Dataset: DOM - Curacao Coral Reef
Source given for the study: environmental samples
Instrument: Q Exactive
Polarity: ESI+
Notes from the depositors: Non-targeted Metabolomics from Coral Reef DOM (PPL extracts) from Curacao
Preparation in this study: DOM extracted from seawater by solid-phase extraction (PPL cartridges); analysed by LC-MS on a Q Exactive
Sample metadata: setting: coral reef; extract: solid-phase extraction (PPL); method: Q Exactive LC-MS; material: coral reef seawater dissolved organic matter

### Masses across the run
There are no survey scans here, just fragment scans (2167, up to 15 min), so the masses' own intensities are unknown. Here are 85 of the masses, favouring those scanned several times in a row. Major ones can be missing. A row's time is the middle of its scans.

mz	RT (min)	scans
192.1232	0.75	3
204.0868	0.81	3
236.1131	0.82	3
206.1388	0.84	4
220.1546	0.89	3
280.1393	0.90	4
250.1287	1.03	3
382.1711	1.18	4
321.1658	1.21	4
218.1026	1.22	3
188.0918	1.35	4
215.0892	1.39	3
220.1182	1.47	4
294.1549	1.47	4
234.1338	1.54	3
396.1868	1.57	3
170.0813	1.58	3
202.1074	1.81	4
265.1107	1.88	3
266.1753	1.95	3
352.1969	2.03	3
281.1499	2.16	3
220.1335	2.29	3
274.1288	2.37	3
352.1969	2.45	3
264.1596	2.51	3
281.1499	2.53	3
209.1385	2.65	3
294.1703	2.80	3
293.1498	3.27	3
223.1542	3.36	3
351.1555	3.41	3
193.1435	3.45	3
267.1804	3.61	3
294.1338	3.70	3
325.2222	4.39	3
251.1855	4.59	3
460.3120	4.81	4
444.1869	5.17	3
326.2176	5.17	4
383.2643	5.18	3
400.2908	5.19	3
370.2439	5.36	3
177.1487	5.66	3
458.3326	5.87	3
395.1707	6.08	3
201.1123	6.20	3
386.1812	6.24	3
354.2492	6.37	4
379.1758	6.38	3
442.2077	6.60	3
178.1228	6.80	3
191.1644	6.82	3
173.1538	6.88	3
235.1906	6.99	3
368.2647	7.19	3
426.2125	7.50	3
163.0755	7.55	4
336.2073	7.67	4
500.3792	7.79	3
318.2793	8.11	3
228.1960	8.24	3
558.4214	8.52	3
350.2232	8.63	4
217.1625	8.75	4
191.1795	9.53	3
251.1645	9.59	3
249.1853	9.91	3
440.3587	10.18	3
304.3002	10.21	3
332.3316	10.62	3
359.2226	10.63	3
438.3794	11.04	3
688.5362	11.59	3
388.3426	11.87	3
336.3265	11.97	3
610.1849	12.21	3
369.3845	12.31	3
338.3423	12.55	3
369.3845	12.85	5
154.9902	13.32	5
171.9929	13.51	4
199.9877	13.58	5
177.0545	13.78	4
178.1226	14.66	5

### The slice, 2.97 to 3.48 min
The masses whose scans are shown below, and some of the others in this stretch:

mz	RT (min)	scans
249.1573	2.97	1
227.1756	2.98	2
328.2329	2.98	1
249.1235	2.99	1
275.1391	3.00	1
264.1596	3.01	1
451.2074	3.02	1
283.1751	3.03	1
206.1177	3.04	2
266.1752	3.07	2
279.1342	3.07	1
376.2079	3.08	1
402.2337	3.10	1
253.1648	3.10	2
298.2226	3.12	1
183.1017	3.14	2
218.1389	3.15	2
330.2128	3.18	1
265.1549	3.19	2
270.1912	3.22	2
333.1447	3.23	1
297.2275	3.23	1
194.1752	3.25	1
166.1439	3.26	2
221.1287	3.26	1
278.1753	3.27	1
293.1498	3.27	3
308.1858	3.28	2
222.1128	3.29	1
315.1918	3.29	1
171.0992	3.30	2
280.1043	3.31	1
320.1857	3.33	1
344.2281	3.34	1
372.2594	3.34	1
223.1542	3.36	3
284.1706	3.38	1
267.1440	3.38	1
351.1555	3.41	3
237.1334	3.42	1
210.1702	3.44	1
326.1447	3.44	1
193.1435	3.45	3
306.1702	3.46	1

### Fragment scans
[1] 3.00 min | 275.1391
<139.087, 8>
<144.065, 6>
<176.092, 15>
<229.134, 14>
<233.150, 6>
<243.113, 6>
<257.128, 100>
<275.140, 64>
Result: Peaks explained: 257.128 C15H17N2O2+, 243.113 C14H15N2O2+, 229.134 C14H17N2O+, 139.087 C7H11N2O+. Composition C15H19N2O3+; not identified further. Confidence 0.99.

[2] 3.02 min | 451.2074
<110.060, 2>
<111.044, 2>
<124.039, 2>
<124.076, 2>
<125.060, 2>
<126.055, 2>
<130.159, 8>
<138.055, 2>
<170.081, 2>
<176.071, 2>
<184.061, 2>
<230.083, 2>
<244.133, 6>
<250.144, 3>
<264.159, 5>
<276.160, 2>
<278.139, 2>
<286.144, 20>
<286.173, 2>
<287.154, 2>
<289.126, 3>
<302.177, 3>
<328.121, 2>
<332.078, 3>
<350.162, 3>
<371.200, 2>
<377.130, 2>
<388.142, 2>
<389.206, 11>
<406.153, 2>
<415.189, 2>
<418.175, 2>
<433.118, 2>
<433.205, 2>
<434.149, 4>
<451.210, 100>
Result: Fragments with one fitting formula: 170.081 C8H12NO3+, 130.159 C8H20N+, 126.055 C6H8NO2+, 124.076 C7H10NO+, 110.060 C6H8NO+. No formula scored well. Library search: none.

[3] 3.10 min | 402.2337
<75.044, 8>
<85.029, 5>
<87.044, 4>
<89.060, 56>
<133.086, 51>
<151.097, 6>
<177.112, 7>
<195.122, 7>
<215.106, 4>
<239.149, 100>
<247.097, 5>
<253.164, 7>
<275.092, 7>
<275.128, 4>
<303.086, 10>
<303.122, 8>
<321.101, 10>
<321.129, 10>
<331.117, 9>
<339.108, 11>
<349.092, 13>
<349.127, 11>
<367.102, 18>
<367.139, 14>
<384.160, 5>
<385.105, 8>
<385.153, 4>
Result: Assigned ions: 239.149 C10H23O6+, 133.086 C6H13O3+, 89.060 C4H9O2+. Likely formula C16H32O10 ([M+NH4]+, ion C16H36NO10+). Confidence 0.97. Class: Organooxygen compounds.

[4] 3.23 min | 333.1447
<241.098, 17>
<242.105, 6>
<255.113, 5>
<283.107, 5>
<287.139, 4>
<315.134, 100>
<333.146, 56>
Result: Peaks explained: 315.134 C17H19N2O4+, 241.098 C14H13N2O2+. Composition C17H21N2O5+; not identified further. Confidence 1.00.

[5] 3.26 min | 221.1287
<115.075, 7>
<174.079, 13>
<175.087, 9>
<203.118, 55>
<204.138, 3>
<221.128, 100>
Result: Fragments: 203.118 C12H15N2O+, 175.087 C10H11N2O+, 115.075 C6H11O2+. Likely formula C12H16N2O2 ([M+H]+, ion C12H17N2O2+). Confidence 0.90.

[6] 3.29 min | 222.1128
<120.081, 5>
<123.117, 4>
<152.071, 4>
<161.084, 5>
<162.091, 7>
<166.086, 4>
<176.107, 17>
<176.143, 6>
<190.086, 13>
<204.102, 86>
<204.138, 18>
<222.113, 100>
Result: Assigned ions: 204.102 C12H14NO2+, 190.086 C11H12NO2+, 176.107 C11H14NO+. Composition C12H16NO3+; not identified further. Confidence 1.00.

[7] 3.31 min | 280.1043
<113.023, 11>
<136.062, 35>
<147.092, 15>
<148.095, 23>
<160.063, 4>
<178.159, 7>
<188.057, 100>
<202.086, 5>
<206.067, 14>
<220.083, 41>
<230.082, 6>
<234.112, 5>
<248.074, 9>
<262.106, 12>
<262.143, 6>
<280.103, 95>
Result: Fragment formulas: 220.083 C9H10N5O2+, 206.067 C8H8N5O2+, 188.057 C8H6N5O+, 147.092 C9H11N2+, 136.062 C5H6N5+, 113.023 C5H5O3+. Likely formula C11H13N5O4 ([M+H]+, ion C11H14N5O4+). Confidence 0.96. Class: Carboxylic acids and derivatives.
Possible structures for C11H13N5O4 [M+H]+ (probability):
- COC(=O)CC(Nc1ncnc2nc[nH]c12)C(=O)OC (in silico), p=0.17
- none of these, p=0.83

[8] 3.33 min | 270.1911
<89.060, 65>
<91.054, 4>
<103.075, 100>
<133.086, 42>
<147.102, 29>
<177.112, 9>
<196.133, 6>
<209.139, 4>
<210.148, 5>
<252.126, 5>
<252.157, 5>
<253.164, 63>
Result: Fragment formulas: 253.164 C11H25O6+, 177.112 C8H17O4+, 147.102 C7H15O3+, 133.086 C6H13O3+, 103.075 C5H11O2+, 89.060 C4H9O2+. C11H24O6, seen as [M+NH4]+; assigned to 2,5,8,11,14-Pentaoxahexadecan-16-ol, COCCOCCOCCOCCOCCO. Confidence 0.93. Class: Organooxygen compounds.
Possible structures for C11H24O6 [M+NH4]+ (probability):
- 2,5,8,11,14-Pentaoxahexadecan-16-ol, COCCOCCOCCOCCOCCO, p=0.93
- none of these, p=0.07

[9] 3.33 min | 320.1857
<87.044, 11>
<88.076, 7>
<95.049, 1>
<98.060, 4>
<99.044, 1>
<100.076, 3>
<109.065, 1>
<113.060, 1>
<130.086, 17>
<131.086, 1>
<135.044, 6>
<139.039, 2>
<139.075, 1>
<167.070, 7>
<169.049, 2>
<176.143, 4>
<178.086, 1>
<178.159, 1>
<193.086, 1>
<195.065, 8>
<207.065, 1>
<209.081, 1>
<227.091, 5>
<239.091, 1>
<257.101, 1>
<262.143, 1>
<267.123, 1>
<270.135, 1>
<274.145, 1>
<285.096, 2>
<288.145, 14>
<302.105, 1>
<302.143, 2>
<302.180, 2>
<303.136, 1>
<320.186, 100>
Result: Assigned product ions: 195.065 C10H11O4+, 167.070 C9H11O3+, 130.086 C6H12NO2+, 87.044 C4H7O2+. Composition C18H26NO4+; not identified further. Confidence 0.95.

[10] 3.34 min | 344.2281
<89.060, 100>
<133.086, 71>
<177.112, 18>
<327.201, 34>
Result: Assigned product ions: 327.201 C14H31O8+, 177.112 C8H17O4+, 133.086 C6H13O3+, 89.060 C4H9O2+. C14H30O8, seen as [M+NH4]+; assigned to heptaethylene glycol, OCCOCCOCCOCCOCCOCCOCCO. Confidence 0.96. Class: Organooxygen compounds.
Possible structures for C14H30O8 [M+NH4]+ (probability):
- heptaethylene glycol, OCCOCCOCCOCCOCCOCCOCCO, p=0.96
- none of these, p=0.04

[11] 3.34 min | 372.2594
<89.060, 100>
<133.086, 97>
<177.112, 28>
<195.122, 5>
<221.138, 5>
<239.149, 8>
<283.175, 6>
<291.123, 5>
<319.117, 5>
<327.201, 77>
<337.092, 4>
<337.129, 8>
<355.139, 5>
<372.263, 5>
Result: Assigned product ions: 327.201 C14H31O8+, 133.086 C6H13O3+, 89.060 C4H9O2+. Likely formula C16H34O8 ([M+NH4]+, ion C16H38NO8+). Confidence 0.96. Class: Organooxygen compounds.
Possible structures for C16H34O8 [M+NH4]+ (probability):
- CCOCCOCCOCCOCCOCCOCCOCCO, p=0.20
- none of these, p=0.80

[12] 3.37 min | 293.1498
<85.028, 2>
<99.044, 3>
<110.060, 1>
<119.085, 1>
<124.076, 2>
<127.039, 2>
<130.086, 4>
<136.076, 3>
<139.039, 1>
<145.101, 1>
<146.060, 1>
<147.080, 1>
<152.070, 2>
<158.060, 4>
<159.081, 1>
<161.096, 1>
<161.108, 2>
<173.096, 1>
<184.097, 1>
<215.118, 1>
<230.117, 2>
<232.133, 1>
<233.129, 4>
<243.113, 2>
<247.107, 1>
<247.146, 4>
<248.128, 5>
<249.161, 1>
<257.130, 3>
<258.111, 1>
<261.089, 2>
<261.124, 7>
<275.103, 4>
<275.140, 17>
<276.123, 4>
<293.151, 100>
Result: Fragments: 275.140 C15H19N2O3+, 261.124 C14H17N2O3+, 248.128 C14H18NO3+. Composition C15H21N2O4+; not identified further. Confidence 0.97.

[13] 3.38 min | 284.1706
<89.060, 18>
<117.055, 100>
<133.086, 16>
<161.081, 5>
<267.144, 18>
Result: Mass differences fit NH3 to 267.144. [M+NH4]+ of C11H22O7; best candidate, uncertain: COC(=O)COCCOCCOCCOCCO. Confidence 0.69. Class: Carboxylic acids and derivatives.
Possible structures for C11H22O7 [M+NH4]+ (probability):
- COC(=O)COCCOCCOCCOCCO, p=0.69
- none of these, p=0.31

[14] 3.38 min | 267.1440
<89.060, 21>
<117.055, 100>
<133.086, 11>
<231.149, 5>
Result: Comes out with scan 13, and the two masses fit one molecule, C11H22O7, as [M+NH4]+ there and [M+H]+ here. So this ion is probably C11H23O7+.
Possible structures for C11H22O7 [M+H]+ (probability):
- COC(=O)COCCOCCOCCOCCO, p=0.37
- none of these, p=0.63

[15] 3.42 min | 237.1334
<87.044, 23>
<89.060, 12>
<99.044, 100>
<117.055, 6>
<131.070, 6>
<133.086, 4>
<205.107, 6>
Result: Fragments: 131.070 C6H11O3+, 99.044 C5H7O2+, 89.060 C4H9O2+, 87.044 C4H7O2+. Likely formula C10H20O6 ([M+H]+, ion C10H21O6+). Confidence 0.99.
Possible structures for C10H20O6 [M+H]+ (probability):
- methyl 3-[2-[2-(2-hydroxyethoxy)ethoxy]ethoxy]propanoate, COC(=O)CCOCCOCCOCCO, p=0.07
- COCCOC(=O)CCOCCOCCO (in silico), p=0.04
- none of these, p=0.89

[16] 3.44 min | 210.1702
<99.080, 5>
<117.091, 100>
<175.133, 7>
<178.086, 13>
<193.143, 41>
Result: Assigned product ions: 193.143 C9H21O4+, 175.133 C9H19O3+, 117.091 C6H13O2+, 99.080 C6H11O+. Likely formula C9H20O4 ([M+NH4]+, ion C9H24NO4+). Confidence 0.98. Class: Organooxygen compounds.
Possible structures for C9H20O4 [M+NH4]+ (probability):
- 1-[2-(2-hydroxypropoxy)propoxy]propan-2-ol, CC(O)COCC(C)OCC(C)O, p=0.12
- 3-[3-(3-hydroxypropoxy)propoxy]propan-1-ol, OCCCOCCCOCCCO, p=0.08
- none of these, p=0.80

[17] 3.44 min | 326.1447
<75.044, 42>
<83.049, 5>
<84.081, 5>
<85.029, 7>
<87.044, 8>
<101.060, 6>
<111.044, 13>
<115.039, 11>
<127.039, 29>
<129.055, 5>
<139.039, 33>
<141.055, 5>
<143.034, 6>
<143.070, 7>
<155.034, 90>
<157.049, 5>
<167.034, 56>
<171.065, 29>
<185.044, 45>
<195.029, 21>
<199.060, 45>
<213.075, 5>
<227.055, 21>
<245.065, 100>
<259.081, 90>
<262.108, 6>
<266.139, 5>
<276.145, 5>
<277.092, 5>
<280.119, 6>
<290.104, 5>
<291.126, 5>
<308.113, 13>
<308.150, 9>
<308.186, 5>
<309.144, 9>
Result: Likely formula C12H20O9 ([M+NH4]+, ion C12H24NO9+). Confidence 0.96.

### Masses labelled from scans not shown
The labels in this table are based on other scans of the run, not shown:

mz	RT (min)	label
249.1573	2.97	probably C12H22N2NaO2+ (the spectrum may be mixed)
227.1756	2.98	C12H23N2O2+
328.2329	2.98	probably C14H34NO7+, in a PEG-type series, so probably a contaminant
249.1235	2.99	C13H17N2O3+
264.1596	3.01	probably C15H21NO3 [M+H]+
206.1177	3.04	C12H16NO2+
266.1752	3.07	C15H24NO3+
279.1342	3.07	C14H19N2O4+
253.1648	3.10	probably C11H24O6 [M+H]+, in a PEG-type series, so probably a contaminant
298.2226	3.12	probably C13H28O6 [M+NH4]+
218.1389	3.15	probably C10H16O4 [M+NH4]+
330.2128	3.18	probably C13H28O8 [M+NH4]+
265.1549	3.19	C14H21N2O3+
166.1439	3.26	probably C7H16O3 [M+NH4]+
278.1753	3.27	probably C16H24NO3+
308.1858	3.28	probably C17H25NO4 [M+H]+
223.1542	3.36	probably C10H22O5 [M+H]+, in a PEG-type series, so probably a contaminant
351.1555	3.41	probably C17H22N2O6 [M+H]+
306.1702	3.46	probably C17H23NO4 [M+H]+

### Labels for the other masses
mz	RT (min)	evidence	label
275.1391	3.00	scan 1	C15H19N2O3+
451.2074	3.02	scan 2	unknown
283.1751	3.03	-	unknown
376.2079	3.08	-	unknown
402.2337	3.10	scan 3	probably C16H32O10 [M+NH4]+
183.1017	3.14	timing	probably [M+H-H2O]+ of the molecule that gives 218.1389 (C10H16O4)
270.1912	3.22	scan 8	2,5,8,11,14-Pentaoxahexadecan-16-ol, C11H24O6 [M+NH4]+, usually a lab contaminant
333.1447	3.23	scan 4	C17H21N2O5+
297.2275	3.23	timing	probably [2M+H]+ of the molecule that gives 166.1439 (C7H16O3)
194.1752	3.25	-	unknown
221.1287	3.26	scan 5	probably C12H16N2O2 [M+H]+
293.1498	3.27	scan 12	C15H21N2O4+
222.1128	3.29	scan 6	C12H16NO3+
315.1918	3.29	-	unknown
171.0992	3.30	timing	probably [M+Na]+ of the molecule that gives 166.1439 (C7H16O3)
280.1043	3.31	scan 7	probably C11H13N5O4 [M+H]+
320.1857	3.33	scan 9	C18H26NO4+
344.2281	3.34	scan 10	heptaethylene glycol, C14H30O8 [M+NH4]+, usually a lab contaminant
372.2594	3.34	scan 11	probably C16H34O8 [M+NH4]+, in a PEG-type series, so probably a contaminant
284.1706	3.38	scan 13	tentatively COC(=O)COCCOCCOCCOCCO, C11H22O7 [M+NH4]+, usually a lab contaminant
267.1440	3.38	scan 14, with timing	probably [M+H]+ of the molecule that gives 284.1706 (tentatively COC(=O)COCCOCCOCCOCCO), usually a lab contaminant
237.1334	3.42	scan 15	probably C10H20O6 [M+H]+
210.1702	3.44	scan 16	probably C9H20O4 [M+NH4]+
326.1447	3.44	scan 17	probably C12H20O9 [M+NH4]+
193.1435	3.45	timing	probably [M+H]+ of the molecule that gives 210.1702 (C9H20O4)

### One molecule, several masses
- At 3.15 min, 2 masses probably come from one molecule, C10H16O4: 218.1389 [M+NH4]+ and 183.1017 [M+H-H2O]+.
- At 3.26 min, 3 masses probably come from one molecule, C7H16O3: 166.1439 [M+NH4]+, 171.0992 [M+Na]+ and 297.2275 [2M+H]+.
- At 3.38 min, 2 masses probably come from one molecule, tentatively COC(=O)COCCOCCOCCOCCO (C11H22O7), usually a lab contaminant: 284.1706 [M+NH4]+ and 267.1440 [M+H]+.
- At 3.44 min, 2 masses probably come from one molecule, C9H20O4: 210.1702 [M+NH4]+ and 193.1435 [M+H]+.